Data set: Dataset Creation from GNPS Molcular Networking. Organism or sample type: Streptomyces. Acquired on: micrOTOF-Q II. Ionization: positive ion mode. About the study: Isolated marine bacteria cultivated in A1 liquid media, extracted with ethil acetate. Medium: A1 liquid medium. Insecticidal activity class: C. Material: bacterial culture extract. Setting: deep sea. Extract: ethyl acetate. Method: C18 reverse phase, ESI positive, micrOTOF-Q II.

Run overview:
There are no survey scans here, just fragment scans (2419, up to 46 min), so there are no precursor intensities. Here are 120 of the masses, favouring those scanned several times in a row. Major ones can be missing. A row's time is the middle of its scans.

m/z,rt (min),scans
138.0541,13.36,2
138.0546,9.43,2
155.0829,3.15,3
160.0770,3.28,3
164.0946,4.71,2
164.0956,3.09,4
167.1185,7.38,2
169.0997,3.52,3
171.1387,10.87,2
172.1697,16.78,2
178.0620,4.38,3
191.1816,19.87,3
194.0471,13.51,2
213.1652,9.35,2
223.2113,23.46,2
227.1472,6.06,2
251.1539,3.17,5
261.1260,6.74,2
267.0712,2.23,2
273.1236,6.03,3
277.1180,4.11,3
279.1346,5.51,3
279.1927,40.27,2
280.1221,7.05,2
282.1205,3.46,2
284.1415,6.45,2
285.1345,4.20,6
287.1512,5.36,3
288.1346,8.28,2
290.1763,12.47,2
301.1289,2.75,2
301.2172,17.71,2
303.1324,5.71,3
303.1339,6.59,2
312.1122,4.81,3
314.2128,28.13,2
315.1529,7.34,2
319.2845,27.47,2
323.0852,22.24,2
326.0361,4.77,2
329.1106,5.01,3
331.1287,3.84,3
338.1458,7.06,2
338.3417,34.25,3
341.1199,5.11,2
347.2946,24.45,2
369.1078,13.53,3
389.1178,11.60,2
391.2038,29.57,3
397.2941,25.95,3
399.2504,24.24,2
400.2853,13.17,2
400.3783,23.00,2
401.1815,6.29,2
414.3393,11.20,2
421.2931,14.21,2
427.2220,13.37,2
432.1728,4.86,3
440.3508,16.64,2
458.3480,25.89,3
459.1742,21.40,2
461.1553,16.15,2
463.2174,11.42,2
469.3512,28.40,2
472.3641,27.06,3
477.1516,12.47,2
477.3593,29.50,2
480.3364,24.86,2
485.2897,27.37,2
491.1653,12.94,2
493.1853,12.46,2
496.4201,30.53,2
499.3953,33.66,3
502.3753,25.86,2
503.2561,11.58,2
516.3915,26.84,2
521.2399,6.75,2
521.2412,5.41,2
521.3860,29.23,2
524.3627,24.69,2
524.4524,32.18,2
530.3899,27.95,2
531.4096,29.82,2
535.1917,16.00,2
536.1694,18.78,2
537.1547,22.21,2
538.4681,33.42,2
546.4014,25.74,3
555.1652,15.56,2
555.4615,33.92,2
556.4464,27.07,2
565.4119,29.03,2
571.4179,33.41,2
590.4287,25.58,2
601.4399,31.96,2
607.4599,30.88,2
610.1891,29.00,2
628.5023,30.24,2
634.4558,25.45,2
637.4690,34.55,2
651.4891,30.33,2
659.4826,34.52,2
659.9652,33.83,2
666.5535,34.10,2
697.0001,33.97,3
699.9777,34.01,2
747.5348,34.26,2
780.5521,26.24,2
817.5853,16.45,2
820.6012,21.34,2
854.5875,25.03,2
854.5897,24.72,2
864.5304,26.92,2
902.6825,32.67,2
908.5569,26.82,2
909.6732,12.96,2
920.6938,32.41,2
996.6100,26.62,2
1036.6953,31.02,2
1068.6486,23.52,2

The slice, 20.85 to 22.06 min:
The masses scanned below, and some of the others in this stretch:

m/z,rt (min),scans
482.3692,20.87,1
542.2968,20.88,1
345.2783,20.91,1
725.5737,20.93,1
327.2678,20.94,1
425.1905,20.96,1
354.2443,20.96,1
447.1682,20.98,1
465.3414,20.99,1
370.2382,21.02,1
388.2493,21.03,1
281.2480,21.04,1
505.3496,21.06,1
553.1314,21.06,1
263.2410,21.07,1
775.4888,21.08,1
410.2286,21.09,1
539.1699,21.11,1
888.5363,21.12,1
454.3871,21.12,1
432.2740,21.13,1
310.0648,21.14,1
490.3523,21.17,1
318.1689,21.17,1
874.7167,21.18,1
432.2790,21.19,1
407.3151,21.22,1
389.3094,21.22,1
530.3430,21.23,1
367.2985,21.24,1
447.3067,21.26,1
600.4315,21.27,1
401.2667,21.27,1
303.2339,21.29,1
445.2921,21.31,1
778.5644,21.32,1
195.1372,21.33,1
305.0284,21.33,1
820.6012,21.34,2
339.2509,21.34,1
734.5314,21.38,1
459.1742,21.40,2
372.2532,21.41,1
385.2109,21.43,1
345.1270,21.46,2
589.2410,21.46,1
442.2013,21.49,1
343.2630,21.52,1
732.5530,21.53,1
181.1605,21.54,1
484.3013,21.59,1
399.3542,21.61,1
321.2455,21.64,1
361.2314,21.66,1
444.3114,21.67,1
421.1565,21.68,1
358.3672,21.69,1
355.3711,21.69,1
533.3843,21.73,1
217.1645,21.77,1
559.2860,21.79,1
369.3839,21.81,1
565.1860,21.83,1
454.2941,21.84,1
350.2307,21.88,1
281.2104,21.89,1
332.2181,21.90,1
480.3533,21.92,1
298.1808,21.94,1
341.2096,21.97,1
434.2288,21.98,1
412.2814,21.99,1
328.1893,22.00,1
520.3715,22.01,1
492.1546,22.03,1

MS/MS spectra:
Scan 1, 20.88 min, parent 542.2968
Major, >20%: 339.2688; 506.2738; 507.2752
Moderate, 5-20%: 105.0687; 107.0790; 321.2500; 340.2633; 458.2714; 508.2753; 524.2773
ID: Ion formula probably C27H44NO10+. Estimated probability 0.62.
Fragment ions:
- 524.2773 = C27H42NO9+ (H2O lost)
- 506.2738 = C27H40NO8+ (2 H2O lost)
- 458.2714 = C23H40NO8+ (C4H4O2 lost)
- 340.2633 = C23H34NO+
- 339.2688 = C24H35O+
- 105.0687 = C8H9+

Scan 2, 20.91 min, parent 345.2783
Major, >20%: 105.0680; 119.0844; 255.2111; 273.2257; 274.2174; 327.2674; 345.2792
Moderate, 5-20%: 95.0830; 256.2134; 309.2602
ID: Ion formula probably C23H37O2+.

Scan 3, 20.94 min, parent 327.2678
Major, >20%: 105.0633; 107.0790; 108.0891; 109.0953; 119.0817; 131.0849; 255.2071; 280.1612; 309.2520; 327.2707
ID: Ion formula probably C23H35O+. This ion alone may not settle the call. Some main peaks are unassigned, so the spectrum may be mixed.

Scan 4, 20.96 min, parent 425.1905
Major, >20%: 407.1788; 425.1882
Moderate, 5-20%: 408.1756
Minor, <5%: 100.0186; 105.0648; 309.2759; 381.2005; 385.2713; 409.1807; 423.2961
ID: Ranked ion formulas (unconfirmed): C20H29N2O8+ 0.50; C24H29N2O3S+ 0.12. The first would be C20H28N2O8 as [M+H]+. Mass differences fit H2O to 407.1788.

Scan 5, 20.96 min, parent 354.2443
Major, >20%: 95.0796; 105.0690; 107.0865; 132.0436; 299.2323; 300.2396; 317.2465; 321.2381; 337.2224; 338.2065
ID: Fragments with one fitting formula: 107.0865 C8H11+.

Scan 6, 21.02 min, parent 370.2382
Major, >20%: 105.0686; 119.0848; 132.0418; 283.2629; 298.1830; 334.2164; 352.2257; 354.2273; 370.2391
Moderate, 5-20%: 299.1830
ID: Ranked ion formulas (unconfirmed): C20H36NO3S+ 0.16. Mass differences fit H2O to 352.2257, 2 H2O to 334.2164.

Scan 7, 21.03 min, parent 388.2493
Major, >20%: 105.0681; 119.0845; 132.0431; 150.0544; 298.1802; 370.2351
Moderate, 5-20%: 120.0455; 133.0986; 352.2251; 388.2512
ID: Ion formula probably C23H34NO4+. Estimated probability 0.58.
Fragment ions:
- 370.2351 = C23H32NO3+ (H2O lost)
- 352.2251 = C23H30NO2+ (2 H2O lost)
- 298.1802 = C19H24NO2+ (C4H10O2 lost)
- 150.0544 = C8H8NO2+
- 132.0431 = C8H6NO+
- 120.0455 = C7H6NO+
- 119.0845 = C9H11+
- 105.0681 = C8H9+

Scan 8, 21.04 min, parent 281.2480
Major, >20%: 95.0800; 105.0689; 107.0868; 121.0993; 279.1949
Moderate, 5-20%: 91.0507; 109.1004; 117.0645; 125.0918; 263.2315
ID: Ion C18H33O2+, likely [M+H]+ of C18H32O2; structure open. Estimated probability 0.79.
Fragment ions:
- 121.0993 = C9H13+
- 109.1004 = C8H13+
- 107.0868 = C8H11+
- 105.0689 = C8H9+

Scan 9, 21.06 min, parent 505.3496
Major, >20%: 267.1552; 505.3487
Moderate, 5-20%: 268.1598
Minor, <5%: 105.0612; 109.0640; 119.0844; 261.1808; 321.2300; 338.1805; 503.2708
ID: Ranked ion formulas (unconfirmed): C25H49N2O8+ 0.12.

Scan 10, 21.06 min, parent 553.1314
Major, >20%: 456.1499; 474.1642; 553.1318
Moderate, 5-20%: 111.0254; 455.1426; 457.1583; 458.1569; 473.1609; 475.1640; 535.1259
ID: Mass differences fit HPO3 to 473.1609.

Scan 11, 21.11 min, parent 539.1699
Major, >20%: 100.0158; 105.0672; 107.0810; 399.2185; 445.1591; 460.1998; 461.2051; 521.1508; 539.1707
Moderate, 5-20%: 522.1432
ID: Ranked ion formulas (unconfirmed): C24H31N2O10S+ 0.15. Mass differences fit NH3 to 522.1432.

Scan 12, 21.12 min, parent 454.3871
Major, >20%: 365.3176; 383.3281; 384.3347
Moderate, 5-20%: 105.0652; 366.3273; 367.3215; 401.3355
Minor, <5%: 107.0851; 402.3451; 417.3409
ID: Ion formula probably C27H52NO4+. Estimated probability 0.68. Class: Steroids and steroid derivatives.
Ranked candidates for C27H48O4 [M+NH4]+:
- Cholestane-3,7,12,25-tetrol, CC(CCCC(C)(C)O)C1CCC2C3C(O)CC4CC(O)CCC4(C)C3CC(O)C12C, p=0.08
- 5beta-Cholestane-3alpha,7alpha,12alpha,23-tetrol, CC(C)CC(O)CC(C)C1CCC2C3C(O)CC4CC(O)CCC4(C)C3CC(O)C12C, p=0.05
- 5beta-cholestane-3alpha,7alpha,12alpha,24-tetrol, CC(C)C(O)CCC(C)C1CCC2C3C(O)CC4CC(O)CCC4(C)C3CC(O)C12C, p=0.04
- 5beta-cholestane-3alpha,7alpha,12alpha,26-tetrol, CC(CO)CCCC(C)C1CCC2C3C(O)CC4CC(O)CCC4(C)C3CC(O)C12C, p=0.03
- none of these, p=0.80
Fragment ions:
- 401.3355 = C27H45O2+ (2 H2O + NH3 lost)
- 383.3281 = C27H43O+
- 365.3176 = C27H41+
- 107.0851 = C8H11+

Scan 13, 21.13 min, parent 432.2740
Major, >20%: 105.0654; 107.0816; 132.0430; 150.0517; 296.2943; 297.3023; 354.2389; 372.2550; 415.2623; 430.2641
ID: Ion formula probably C25H38NO5+.

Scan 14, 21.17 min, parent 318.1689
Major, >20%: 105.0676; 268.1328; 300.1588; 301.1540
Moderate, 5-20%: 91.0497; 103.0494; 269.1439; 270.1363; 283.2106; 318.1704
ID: Ion formula probably C18H24NO4+. Estimated probability 0.60.
Fragment ions:
- 318.1704 = C18H24NO4+ (precursor)
- 300.1588 = C18H22NO3+ (H2O lost)
- 268.1328 = C17H18NO2+
- 105.0676 = C8H9+

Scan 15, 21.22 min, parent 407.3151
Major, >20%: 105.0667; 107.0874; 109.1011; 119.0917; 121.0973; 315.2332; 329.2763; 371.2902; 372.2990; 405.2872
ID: Mass differences fit 2 H2O to 371.2902.

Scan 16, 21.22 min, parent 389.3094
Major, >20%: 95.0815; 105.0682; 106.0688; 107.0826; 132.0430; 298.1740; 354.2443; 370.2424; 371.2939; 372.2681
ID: Ion formula probably C25H41O3+. This ion alone may not settle the call. Some main peaks are unassigned, so the spectrum may be mixed.

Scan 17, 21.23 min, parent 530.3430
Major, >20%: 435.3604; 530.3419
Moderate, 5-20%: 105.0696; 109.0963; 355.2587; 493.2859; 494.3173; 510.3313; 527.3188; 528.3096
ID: Mass differences fit HF to 510.3313, 2 H2O to 494.3173.

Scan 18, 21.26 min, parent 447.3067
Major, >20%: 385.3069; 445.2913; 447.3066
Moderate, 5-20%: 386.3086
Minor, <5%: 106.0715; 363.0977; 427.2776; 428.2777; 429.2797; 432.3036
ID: Ranked ion formulas (unconfirmed): C22H43N2O7+ 0.09.

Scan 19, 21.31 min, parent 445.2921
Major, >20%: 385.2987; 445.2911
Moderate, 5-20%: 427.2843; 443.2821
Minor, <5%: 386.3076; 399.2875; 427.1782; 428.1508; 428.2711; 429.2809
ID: Mass differences fit CH2O2 to 399.2875.

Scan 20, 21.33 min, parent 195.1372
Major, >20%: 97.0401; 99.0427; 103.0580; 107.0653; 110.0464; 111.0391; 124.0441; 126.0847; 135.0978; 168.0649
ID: No confident match or formula.

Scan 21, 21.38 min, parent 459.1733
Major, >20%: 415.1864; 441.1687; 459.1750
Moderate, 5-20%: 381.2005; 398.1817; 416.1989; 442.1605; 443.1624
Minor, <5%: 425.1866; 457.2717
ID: Mass differences fit H2S to 425.1866.

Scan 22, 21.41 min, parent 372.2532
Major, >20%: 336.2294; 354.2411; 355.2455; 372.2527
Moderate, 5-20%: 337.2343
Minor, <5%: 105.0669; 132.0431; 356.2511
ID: Ion C23H34NO3+, likely [M+H]+ of C23H33NO3; structure open. Estimated probability 0.88.
Fragment ions:
- 372.2527 = C23H34NO3+ (precursor)
- 354.2411 = C23H32NO2+ (H2O lost)
- 336.2294 = C23H30NO+ (2 H2O lost)

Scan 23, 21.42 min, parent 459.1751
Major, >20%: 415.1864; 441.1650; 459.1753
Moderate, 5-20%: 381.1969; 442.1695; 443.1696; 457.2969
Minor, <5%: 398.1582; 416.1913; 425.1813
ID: Ranked ion formulas (unconfirmed): C27H27N2O3S+ 0.18. Mass differences fit H2O to 441.1650, CO2 to 415.1864.

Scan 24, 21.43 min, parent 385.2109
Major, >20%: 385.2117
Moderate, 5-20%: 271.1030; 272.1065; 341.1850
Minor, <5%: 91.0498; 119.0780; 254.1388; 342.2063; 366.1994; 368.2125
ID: Mass differences fit HNCO to 342.2063.

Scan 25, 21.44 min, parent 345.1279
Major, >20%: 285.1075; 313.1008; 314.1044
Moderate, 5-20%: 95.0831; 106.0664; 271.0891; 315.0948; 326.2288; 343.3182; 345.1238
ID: Ranked ion formulas (unconfirmed): C18H21N2O3S+ 0.36. Mass differences fit CH4O to 313.1008, C2H4O2 to 285.1075.

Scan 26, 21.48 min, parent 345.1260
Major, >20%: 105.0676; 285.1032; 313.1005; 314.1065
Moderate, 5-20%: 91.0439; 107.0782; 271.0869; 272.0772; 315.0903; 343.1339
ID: Mass differences fit CH4O to 313.1005, C2H4O2 to 285.1032.

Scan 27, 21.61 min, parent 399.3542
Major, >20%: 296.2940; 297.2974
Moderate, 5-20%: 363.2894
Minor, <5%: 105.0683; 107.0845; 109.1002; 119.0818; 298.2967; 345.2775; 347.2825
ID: Likely pendecamaine, CCCCCCCCCCCCCCCC(=O)NCCC[N+](C)(C)CC(=O)[O-] or a close isomer (C23H46N2O3, [M+H]+). Estimated probability 0.79.
Fragment ions:
- 296.2940 = C19H38NO+
- 105.0683 = C8H9+

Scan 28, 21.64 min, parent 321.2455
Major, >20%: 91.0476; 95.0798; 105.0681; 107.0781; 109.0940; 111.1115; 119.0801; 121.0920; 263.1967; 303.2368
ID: Unknown.

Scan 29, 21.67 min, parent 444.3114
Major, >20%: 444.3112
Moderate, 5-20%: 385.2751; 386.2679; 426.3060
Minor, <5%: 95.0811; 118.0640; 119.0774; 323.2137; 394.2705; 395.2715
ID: Ion formula probably C27H42NO4+.

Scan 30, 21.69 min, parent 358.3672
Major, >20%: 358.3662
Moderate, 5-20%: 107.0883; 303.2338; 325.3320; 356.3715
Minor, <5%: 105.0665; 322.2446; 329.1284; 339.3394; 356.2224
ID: Unassigned.

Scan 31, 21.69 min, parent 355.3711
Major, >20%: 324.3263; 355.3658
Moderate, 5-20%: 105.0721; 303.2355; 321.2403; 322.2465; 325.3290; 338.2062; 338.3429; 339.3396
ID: Ion C22H47N2O+, likely [M+H]+ of C22H46N2O; structure open. Estimated probability 0.92.
Fragment ions:
- 355.3658 = C22H47N2O+ (precursor)
- 338.3429 = C22H44NO+ (NH3 lost)
- 324.3263 = C21H42NO+ (CH5N lost)

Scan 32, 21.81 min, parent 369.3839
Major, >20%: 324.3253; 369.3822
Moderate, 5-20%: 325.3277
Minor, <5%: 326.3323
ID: Likely Stearamidopropyl dimethylamine, CCCCCCCCCCCCCCCCCC(=O)NCCCN(C)C or a close isomer (C23H48N2O, [M+H]+). Estimated probability 0.80.
Fragment ions:
- 369.3822 = C23H49N2O+ (precursor)
- 324.3253 = C21H42NO+ (C2H7N lost)

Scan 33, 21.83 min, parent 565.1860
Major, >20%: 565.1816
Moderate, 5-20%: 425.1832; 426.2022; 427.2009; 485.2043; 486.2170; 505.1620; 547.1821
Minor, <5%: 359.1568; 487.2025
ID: Mass differences fit C2H4O2 to 505.1620.

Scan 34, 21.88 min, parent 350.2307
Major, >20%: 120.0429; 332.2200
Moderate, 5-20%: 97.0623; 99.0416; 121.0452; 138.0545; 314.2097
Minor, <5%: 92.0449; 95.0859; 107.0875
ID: Ion C20H32NO4+, likely [M+H]+ of C20H31NO4; structure open. Estimated probability 0.81.
Fragment ions:
- 332.2200 = C20H30NO3+ (H2O lost)
- 314.2097 = C20H28NO2+ (2 H2O lost)
- 138.0545 = C7H8NO2+
- 120.0429 = C7H6NO+
- 95.0859 = C7H11+

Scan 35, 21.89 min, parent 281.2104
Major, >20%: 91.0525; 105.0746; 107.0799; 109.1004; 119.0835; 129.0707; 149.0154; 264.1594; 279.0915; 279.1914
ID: Ion formula probably C17H29O3+. Some main peaks are unassigned, so the spectrum may be mixed.

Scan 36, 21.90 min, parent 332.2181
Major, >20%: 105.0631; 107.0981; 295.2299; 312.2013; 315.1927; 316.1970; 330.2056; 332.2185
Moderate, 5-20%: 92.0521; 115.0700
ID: Ion formula probably C20H30NO3+. This ion alone may not settle the call. Some main peaks are unassigned, so the spectrum may be mixed.

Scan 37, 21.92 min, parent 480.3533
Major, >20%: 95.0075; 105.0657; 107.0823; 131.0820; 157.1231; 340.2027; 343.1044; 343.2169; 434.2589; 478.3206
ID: Fragments with one fitting formula: 157.1231 C9H17O2+.

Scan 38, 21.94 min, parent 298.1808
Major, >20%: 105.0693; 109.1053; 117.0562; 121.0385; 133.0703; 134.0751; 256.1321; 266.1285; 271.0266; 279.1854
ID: Mass differences fit C3H6 to 256.1321.

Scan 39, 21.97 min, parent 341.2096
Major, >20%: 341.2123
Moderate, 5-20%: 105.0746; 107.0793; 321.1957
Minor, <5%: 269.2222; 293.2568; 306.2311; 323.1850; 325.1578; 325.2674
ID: Fragments with one fitting formula: 107.0793 C3H11N2O2+.

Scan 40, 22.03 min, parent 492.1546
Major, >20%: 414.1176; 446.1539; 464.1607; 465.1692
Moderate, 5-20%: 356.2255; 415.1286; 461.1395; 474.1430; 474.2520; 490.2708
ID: Ranked ion formulas (unconfirmed): C27H21F3N3O3+ 0.24; C22H27N3O8P+ 0.20. Mass differences fit H2O to 474.1430, CO to 464.1607.

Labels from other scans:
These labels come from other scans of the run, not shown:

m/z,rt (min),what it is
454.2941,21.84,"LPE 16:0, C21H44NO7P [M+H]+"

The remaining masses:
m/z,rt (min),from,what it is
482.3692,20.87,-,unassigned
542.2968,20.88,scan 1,tentatively C27H44NO10+
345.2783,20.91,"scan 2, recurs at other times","tentatively C23H37O2+ (perhaps background, or a peak's tail)"
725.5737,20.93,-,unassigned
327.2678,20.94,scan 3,tentatively C23H35O+ (the spectrum may be mixed)
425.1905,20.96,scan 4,unassigned
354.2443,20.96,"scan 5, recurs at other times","unassigned (perhaps background, or a peak's tail)"
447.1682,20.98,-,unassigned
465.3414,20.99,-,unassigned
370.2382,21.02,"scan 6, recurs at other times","unassigned (perhaps background, or a peak's tail)"
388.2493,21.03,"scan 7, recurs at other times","tentatively C23H34NO4+ (perhaps background, or a peak's tail)"
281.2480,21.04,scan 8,probably C18H32O2 [M+H]+
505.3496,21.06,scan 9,unassigned
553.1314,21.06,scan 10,unassigned
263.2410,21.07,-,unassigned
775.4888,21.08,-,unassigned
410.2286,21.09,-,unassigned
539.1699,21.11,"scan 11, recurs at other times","unassigned (perhaps background, or a peak's tail)"
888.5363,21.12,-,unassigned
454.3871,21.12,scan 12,tentatively C27H52NO4+
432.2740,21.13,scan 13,tentatively C25H38NO5+
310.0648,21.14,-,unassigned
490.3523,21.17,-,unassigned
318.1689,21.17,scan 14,tentatively C18H24NO4+
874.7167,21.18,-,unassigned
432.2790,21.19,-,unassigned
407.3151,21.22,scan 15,unassigned
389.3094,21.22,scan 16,tentatively C25H41O3+ (the spectrum may be mixed)
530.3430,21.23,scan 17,unassigned
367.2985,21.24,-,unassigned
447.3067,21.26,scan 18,unassigned
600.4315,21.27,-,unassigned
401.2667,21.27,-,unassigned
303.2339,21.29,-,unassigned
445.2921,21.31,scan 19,unassigned
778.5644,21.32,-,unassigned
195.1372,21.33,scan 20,unassigned
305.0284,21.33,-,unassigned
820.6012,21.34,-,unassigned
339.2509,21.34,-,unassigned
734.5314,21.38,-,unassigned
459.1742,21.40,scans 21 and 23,unassigned
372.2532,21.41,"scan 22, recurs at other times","probably C23H33NO3 [M+H]+ (perhaps background, or a peak's tail)"
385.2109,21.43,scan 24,unassigned
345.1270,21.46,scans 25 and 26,unassigned
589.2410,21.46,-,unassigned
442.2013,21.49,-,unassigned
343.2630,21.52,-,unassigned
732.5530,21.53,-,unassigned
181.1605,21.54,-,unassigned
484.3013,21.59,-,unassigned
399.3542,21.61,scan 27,"likely pendecamaine or an isomer, C23H46N2O3 [M+H]+, usually a lab contaminant"
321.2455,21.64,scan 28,unassigned
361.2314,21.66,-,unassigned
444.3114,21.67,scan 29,tentatively C27H42NO4+
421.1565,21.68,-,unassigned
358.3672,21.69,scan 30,unassigned
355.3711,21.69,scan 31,probably C22H46N2O [M+H]+
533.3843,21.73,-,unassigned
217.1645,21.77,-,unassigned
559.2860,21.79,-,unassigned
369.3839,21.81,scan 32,"likely Stearamidopropyl dimethylamine or an isomer, C23H48N2O [M+H]+, usually a lab contaminant"
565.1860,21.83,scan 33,unassigned
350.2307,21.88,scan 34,probably C20H31NO4 [M+H]+
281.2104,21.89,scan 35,tentatively C17H29O3+ (the spectrum may be mixed)
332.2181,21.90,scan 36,tentatively C20H30NO3+ (the spectrum may be mixed)
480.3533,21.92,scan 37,unassigned
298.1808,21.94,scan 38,unassigned
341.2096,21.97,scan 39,unassigned
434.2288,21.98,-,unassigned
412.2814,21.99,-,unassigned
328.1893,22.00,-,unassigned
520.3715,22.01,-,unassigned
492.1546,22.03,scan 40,unassigned